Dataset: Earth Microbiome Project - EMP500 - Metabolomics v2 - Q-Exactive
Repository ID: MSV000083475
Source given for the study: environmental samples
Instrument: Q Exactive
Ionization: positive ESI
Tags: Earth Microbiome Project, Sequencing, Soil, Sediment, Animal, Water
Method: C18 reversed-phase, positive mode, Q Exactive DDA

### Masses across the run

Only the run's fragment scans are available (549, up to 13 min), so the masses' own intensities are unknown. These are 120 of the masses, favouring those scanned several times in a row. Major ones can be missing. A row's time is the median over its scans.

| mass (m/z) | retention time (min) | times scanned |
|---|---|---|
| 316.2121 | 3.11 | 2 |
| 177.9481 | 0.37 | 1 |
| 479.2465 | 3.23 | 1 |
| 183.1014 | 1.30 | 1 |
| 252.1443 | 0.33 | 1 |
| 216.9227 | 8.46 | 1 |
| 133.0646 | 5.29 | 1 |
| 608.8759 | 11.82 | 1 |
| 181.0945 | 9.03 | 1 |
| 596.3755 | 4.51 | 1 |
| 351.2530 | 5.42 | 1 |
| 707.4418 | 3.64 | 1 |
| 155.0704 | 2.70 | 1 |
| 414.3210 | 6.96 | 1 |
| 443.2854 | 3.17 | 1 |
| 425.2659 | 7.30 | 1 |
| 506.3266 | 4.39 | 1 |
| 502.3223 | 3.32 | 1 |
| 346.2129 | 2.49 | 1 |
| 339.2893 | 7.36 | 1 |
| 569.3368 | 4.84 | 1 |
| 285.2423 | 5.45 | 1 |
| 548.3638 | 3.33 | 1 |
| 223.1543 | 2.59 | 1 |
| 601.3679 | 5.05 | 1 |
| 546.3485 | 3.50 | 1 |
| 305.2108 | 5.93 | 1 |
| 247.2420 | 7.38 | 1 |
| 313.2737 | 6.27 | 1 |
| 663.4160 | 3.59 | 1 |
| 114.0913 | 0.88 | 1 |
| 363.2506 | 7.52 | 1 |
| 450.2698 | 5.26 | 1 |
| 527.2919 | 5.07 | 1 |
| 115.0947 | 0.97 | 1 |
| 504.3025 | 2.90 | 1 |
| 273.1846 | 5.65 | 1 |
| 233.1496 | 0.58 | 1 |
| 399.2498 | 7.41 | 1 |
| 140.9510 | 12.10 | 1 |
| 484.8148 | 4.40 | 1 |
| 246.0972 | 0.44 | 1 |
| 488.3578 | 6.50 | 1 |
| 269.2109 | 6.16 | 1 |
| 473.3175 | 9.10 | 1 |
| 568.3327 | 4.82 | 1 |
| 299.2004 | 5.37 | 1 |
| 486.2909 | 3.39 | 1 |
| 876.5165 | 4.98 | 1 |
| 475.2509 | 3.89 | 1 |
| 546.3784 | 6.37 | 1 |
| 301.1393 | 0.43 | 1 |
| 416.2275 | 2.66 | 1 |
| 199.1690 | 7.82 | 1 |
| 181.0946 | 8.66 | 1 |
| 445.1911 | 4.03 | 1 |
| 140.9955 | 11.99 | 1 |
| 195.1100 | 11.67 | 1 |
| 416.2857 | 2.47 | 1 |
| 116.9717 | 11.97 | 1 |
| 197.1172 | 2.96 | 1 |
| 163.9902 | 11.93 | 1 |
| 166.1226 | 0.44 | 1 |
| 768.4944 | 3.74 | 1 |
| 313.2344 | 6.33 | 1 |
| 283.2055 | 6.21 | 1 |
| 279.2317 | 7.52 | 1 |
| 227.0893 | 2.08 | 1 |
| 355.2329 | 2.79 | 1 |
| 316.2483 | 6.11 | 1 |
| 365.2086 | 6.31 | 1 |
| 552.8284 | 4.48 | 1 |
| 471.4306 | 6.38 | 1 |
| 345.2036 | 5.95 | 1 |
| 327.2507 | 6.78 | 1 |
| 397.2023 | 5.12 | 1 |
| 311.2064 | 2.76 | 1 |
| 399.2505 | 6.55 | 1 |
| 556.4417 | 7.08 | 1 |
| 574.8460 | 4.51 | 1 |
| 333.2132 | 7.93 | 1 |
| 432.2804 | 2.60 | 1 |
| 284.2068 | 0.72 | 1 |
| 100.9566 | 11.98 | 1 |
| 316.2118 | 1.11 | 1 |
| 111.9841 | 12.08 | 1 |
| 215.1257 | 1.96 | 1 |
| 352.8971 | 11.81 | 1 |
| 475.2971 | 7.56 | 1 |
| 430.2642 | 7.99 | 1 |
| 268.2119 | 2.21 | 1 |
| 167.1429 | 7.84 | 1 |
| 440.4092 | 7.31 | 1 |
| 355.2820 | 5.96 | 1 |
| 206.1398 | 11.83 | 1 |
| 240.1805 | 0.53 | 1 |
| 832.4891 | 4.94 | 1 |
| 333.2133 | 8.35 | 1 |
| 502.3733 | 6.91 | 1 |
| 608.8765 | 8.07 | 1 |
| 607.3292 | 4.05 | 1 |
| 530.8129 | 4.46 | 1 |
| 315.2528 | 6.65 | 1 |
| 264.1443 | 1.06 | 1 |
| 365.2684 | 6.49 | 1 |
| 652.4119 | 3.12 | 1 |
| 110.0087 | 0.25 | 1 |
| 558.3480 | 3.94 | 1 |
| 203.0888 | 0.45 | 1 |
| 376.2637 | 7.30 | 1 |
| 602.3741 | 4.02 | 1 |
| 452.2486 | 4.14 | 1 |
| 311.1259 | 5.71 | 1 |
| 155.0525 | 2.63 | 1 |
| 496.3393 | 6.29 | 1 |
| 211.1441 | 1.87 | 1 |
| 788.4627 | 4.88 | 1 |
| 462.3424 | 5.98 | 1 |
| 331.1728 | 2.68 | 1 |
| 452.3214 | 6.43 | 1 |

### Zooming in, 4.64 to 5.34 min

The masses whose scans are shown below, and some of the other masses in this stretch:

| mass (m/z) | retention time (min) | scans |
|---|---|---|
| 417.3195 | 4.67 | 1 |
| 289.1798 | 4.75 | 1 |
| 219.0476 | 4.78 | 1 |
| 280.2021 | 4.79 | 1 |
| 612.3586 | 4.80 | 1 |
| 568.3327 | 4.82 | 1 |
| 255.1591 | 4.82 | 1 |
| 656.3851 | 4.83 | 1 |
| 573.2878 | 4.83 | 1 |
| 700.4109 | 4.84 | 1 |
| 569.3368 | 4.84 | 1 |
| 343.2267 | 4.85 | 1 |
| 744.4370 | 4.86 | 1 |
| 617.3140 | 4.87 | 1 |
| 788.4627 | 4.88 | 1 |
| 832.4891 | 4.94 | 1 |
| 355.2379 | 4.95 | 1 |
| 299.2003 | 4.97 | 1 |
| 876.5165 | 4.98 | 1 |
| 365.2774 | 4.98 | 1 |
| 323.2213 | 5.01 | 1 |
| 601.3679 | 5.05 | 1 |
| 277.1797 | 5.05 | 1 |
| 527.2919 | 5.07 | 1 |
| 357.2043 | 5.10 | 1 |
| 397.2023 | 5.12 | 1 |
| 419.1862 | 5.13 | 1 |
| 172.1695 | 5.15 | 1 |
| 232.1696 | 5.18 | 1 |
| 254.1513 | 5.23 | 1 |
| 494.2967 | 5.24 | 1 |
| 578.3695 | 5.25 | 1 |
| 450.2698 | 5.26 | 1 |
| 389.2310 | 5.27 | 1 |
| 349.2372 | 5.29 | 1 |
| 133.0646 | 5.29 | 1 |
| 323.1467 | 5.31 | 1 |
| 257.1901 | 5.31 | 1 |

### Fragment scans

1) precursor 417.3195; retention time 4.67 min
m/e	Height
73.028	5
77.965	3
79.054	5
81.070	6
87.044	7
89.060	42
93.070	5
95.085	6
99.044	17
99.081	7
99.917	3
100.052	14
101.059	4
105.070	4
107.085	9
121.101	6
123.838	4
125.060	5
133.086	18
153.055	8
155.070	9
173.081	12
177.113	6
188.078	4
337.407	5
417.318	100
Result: Low-mass fragments fit 155.070 C8H11O3+, 153.055 C8H9O3+, 133.086 C6H13O3+, 125.060 C7H9O2+, 121.101 C9H13+, 107.085 C8H11+, 105.070 C8H9+, 101.059 C5H9O2+, 99.081 C6H11O+, 99.044 C5H7O2+, 95.085 C7H11+, 93.070 C7H9+, 89.060 C4H9O2+, 87.044 C4H7O2+, 81.070 C6H9+, 79.054 C6H7+, 73.028 C3H5O2+. Commonly read as 133.086 (polyethylene glycol unit), 89.060 (polyethylene glycol unit), though other structures fit.

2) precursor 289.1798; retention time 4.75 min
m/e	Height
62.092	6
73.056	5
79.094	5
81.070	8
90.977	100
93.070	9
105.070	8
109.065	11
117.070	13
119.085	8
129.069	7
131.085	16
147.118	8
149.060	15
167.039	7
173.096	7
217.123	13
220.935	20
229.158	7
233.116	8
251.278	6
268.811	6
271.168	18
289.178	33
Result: Best ion formula, uncertain: C18H25O3+. Some main peaks are unassigned, so the spectrum may be mixed.

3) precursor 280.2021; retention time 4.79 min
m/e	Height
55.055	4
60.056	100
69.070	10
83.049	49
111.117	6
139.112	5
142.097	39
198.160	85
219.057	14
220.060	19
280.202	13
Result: Candidate ion formulas, none certain: C15H26N3O2+, score 0.79. The first would be C15H25N3O2 as [M+H]+. Under C15H26N3O2+: fragments: 198.160 C10H20N3O+, 142.097 C6H12N3O+, 139.112 C9H15O+, 111.117 C8H15+, 83.049 C5H7O+, 69.070 C5H9+.

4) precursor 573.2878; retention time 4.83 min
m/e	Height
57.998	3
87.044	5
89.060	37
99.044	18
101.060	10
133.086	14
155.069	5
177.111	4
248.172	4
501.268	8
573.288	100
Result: Likely formula C26H46O12 ([M+Na]+, ion C26H46NaO12+). Class: Carboxylic acids and derivatives.
Fragment ions:
  573.288 C26H46NaO12+ (precursor)
  501.268 C23H42NaO10+ loss of C3H4O2
  155.069 C8H11O3+
  133.086 C6H13O3+
  101.060 C5H9O2+
  99.044 C5H7O2+
  89.060 C4H9O2+
  87.044 C4H7O2+

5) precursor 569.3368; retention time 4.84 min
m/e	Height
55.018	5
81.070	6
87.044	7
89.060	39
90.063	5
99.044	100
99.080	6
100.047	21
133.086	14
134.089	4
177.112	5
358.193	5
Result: Likely formula C26H46O12 ([M+NH4]+, ion C26H50NO12+). The selected precursor is its M+1 isotope peak.

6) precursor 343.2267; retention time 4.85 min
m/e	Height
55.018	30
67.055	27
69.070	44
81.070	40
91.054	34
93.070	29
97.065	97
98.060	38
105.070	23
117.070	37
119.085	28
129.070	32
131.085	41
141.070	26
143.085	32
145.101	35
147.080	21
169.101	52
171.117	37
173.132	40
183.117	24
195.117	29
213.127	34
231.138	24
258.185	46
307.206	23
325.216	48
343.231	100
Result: Precursor loses H2O to 325.216, 2 H2O to 307.206. Low-mass fragments fit 173.132 C13H17+, 171.117 C13H15+, 169.101 C13H13+, 147.080 C10H11O+, 145.101 C11H13+, 143.085 C11H11+, 141.070 C11H9+, 131.085 C10H11+, 129.070 C10H9+, 119.085 C9H11+, 117.070 C9H9+, 105.070 C8H9+, 98.060 C5H8NO+, 97.065 C6H9O+, 93.070 C7H9+, 91.054 C7H7+, 81.070 C6H9+, 69.070 C5H9+, 67.055 C5H7+, 55.018 C3H3O+. Commonly read as 91.054 (benzyl or tropylium), though other structures fit.

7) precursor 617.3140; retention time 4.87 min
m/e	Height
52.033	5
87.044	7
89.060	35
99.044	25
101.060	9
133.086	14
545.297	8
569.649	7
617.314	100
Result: [M+Na]+ of C28H50O13; best candidate, uncertain: C#CCOCCOCCOCCOCCOCCOCCOCCOCCOCCOCCOCCOC(=O)C=C.
Fragment ions:
  617.314 C28H50NaO13+ (precursor)
  545.297 C27H45O11+
  133.086 C6H13O3+
  101.060 C5H9O2+
  99.044 C5H7O2+
  89.060 C4H9O2+
  87.044 C4H7O2+
Ranked candidates for C28H50O13 [M+Na]+:
  67% C#CCOCCOCCOCCOCCOCCOCCOCCOCCOCCOCCOCCOC(=O)C=C
  33% none of these

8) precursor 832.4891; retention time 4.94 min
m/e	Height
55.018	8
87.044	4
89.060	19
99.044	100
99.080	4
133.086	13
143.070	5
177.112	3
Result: Likely formula C38H70O18 ([M+NH4]+, ion C38H74NO18+).
Fragment ions:
  143.070 C7H11O3+
  133.086 C6H13O3+
  99.044 C5H7O2+
  89.060 C4H9O2+
  55.018 C3H3O+

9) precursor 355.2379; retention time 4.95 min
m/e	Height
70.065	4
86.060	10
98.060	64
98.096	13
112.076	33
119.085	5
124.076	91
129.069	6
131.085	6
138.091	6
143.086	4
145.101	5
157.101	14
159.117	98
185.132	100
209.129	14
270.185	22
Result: Best ion formula, uncertain: C22H31N2O2+.
Fragment ions:
  270.185 C18H24NO+ loss of C4H7NO
  209.129 C11H17N2O2+
  185.132 C14H17+
  159.117 C12H15+
  157.101 C12H13+
  145.101 C11H13+
  143.086 C11H11+
  138.091 C8H12NO+
  131.085 C10H11+
  129.069 C10H9+
  124.076 C7H10NO+
  119.085 C9H11+
  112.076 C6H10NO+
  98.096 C6H12N+
  98.060 C5H8NO+
  86.060 C4H8NO+

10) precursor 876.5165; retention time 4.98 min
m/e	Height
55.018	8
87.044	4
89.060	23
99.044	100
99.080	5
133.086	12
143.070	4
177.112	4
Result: Best ion formula, uncertain: C40H78NO19+.
Fragment ions:
  143.070 C7H11O3+
  133.086 C6H13O3+
  99.080 C6H11O+
  99.044 C5H7O2+
  89.060 C4H9O2+
  87.044 C4H7O2+
  55.018 C3H3O+

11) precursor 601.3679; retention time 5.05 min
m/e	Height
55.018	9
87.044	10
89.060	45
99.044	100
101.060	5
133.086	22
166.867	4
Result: Low-mass fragments fit 133.086 C6H13O3+, 99.044 C5H7O2+, 89.060 C4H9O2+, 87.044 C4H7O2+, 55.018 C3H3O+. Commonly read as 133.086 (polyethylene glycol unit), 89.060 (polyethylene glycol unit), though other structures fit.

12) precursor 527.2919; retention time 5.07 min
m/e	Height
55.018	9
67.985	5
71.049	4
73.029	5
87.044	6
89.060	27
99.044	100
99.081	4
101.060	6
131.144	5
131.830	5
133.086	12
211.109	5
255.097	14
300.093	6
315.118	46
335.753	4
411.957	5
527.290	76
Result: Low-mass fragments fit 133.086 C6H13O3+, 101.060 C5H9O2+, 99.044 C5H7O2+, 89.060 C4H9O2+, 87.044 C4H7O2+. Commonly read as 89.060 (polyethylene glycol unit), though other structures fit.

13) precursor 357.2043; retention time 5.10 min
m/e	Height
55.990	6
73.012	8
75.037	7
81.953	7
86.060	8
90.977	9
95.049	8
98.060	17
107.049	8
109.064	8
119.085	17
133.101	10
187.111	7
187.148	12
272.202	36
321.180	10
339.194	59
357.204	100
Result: Best ion formula, uncertain: C20H30NaO4+. A better scan would help confirm this.
Fragment ions:
  357.204 C20H30NaO4+ (precursor)
  339.194 C20H28NaO3+ loss of H2O
  187.148 C14H19+
  187.111 C13H15O+
  133.101 C10H13+
  119.085 C9H11+
  109.064 C7H9O+
  107.049 C7H7O+
  95.049 C6H7O+

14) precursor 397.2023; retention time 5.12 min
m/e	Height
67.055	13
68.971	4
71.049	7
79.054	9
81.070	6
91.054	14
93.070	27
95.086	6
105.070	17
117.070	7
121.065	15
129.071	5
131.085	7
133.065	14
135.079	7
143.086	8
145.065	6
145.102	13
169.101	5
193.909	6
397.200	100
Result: Candidate ion formulas, none certain: C25H25N4O+, score 0.43. Low-mass fragments fit 169.101 C13H13+, 145.102 C11H13+, 143.086 C11H11+, 121.065 C8H9O+, 117.070 C9H9+, 105.070 C8H9+, 95.086 C7H11+, 93.070 C7H9+, 91.054 C7H7+, 81.070 C6H9+, 79.054 C6H7+, 71.049 C4H7O+, 67.055 C5H7+. Commonly read as 91.054 (benzyl or tropylium), though other structures fit.

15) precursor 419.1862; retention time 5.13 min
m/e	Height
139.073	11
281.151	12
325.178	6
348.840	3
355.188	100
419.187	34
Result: Candidate ion formulas, none certain: C21H32NaO5S+, score 0.32.

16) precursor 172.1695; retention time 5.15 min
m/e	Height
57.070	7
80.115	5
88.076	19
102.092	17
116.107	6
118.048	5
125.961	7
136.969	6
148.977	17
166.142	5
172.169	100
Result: Likely formula C10H21NO ([M+H]+, ion C10H22NO+). A better scan would help confirm this.
Fragment ions:
  172.169 C10H22NO+ (precursor)
  116.107 C6H14NO+ loss of C4H8
  102.092 C5H12NO+ loss of C5H10
  88.076 C4H10NO+ loss of C6H12
  57.070 C4H9+
Ranked candidates for C10H21NO [M+H]+:
  43% Decanamide, CCCCCCCCCC(N)=O
  57% none of these

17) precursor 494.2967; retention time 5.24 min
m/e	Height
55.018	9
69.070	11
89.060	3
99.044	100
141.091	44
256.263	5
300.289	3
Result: Low-mass fragments fit 141.091 C8H13O2+, 99.044 C5H7O2+, 69.070 C5H9+, 55.018 C3H3O+.

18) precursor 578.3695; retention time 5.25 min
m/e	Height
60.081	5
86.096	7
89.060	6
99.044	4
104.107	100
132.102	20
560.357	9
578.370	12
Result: Best ion formula, uncertain: C32H52NO8+.
Fragment ions:
  578.370 C32H52NO8+ (precursor)
  560.357 C32H50NO7+ loss of H2O
  132.102 C6H14NO2+
  104.107 C5H14NO+
  99.044 C5H7O2+
  86.096 C5H12N+
  60.081 C3H10N+

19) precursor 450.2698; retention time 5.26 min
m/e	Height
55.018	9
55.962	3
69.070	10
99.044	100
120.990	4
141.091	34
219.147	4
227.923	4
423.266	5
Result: Candidate ion formulas, none certain: C21H40NO9+, score 0.74. The first would be C21H36O9 as [M+NH4]+. Under C21H40NO9+: fragment formulas: 141.091 C8H13O2+, 99.044 C5H7O2+, 69.070 C5H9+, 55.018 C3H3O+.

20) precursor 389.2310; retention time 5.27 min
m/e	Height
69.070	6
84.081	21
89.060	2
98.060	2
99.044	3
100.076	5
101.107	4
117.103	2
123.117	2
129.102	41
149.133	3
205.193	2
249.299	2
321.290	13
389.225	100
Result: Low-mass fragments fit 149.133 C11H17+, 129.102 C6H13N2O+, 123.117 C9H15+, 117.103 C5H13N2O+, 101.107 C5H13N2+, 100.076 C5H10NO+, 99.044 C5H7O2+, 84.081 C5H10N+, 69.070 C5H9+. Commonly read as 84.081 (lysine or pipecolate immonium), though other structures fit.

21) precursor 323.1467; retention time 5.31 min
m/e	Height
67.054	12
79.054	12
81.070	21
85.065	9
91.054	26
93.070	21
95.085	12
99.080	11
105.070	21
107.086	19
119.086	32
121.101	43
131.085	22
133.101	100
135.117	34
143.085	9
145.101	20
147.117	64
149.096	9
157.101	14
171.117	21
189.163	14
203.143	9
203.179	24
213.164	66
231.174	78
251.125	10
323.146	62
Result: Best ion formula, uncertain: C15H24NaO6+. A better scan would help confirm this.
Fragment ions:
  323.146 C15H24NaO6+ (precursor)
  251.125 C12H20NaO4+ loss of C3H4O2
  203.143 C14H19O+
  171.117 C13H15+
  157.101 C12H13+
  149.096 C10H13O+
  147.117 C11H15+
  145.101 C11H13+
  143.085 C11H11+
  135.117 C10H15+
  133.101 C10H13+
  131.085 C10H11+
  121.101 C9H13+
  119.086 C9H11+
  107.086 C8H11+
  105.070 C8H9+
  99.080 C6H11O+
  95.085 C7H11+
  93.070 C7H9+
  91.054 C7H7+
  85.065 C5H9O+
  81.070 C6H9+
  79.054 C6H7+
  67.054 C5H7+

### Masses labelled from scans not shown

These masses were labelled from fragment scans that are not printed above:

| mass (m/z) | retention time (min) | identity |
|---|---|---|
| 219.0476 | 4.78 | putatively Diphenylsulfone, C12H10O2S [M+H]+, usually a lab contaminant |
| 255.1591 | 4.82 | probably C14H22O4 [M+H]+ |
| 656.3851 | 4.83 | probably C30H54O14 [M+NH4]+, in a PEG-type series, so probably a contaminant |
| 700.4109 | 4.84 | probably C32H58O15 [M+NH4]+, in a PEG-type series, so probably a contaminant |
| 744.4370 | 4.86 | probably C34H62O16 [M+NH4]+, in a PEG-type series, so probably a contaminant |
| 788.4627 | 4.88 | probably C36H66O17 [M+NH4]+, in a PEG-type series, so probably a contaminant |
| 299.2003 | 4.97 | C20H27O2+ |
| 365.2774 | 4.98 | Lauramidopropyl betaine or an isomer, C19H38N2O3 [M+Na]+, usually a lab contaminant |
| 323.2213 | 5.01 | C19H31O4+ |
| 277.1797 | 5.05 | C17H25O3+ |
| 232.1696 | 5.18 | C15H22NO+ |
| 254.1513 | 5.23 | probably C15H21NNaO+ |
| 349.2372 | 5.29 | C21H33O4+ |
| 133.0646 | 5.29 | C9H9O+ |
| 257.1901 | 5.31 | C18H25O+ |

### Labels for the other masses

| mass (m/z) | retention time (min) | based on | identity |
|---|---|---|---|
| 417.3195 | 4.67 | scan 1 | unlabelled |
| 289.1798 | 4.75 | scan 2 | tentatively C18H25O3+ (the spectrum may be mixed) |
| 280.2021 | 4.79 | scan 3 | unlabelled |
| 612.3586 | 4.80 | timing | probably [M+NH4]+ of the molecule that gives 617.3140 (C28H50O13), usually a lab contaminant |
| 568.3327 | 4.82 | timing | probably [M+NH4]+ of the molecule that gives 573.2878 (C26H46O12) |
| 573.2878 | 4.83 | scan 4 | probably C26H46O12 [M+Na]+ |
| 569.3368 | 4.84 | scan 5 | perhaps an isotope peak of C26H50NO12+ |
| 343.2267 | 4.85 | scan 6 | unlabelled |
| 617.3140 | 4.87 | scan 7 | tentatively C#CCOCCOCCOCCOCCOCCOCCOCCOCCOCCOCCOCCOC(=O)C=C, C28H50O13 [M+Na]+, usually a lab contaminant |
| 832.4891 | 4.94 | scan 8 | probably C38H70O18 [M+NH4]+, in a PEG-type series, so probably a contaminant |
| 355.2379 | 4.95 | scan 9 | tentatively C22H31N2O2+ |
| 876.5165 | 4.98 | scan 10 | tentatively C40H78NO19+, in a PEG-type series, so probably a contaminant |
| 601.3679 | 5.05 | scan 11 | unlabelled |
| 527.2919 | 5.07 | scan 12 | unlabelled |
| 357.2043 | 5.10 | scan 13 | tentatively C20H30NaO4+ |
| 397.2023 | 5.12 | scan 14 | unlabelled |
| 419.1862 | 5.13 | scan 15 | unlabelled |
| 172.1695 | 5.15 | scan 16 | probably C10H21NO [M+H]+ |
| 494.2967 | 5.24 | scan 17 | unlabelled |
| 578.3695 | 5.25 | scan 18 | tentatively C32H52NO8+ |
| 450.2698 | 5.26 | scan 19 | unlabelled |
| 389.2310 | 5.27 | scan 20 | unlabelled |
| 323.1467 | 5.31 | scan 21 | tentatively C15H24NaO6+ |

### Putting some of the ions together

- At 4.83 min, 2 masses probably come from one molecule, C26H46O12: 573.2878 [M+Na]+ and 568.3327 [M+NH4]+.
- At 4.87 min, 2 masses probably come from one molecule, tentatively C#CCOCCOCCOCCOCCOCCOCCOCCOCCOCCOCCOCCOC(=O)C=C (C28H50O13), usually a lab contaminant: 617.3140 [M+Na]+ and 612.3586 [M+NH4]+.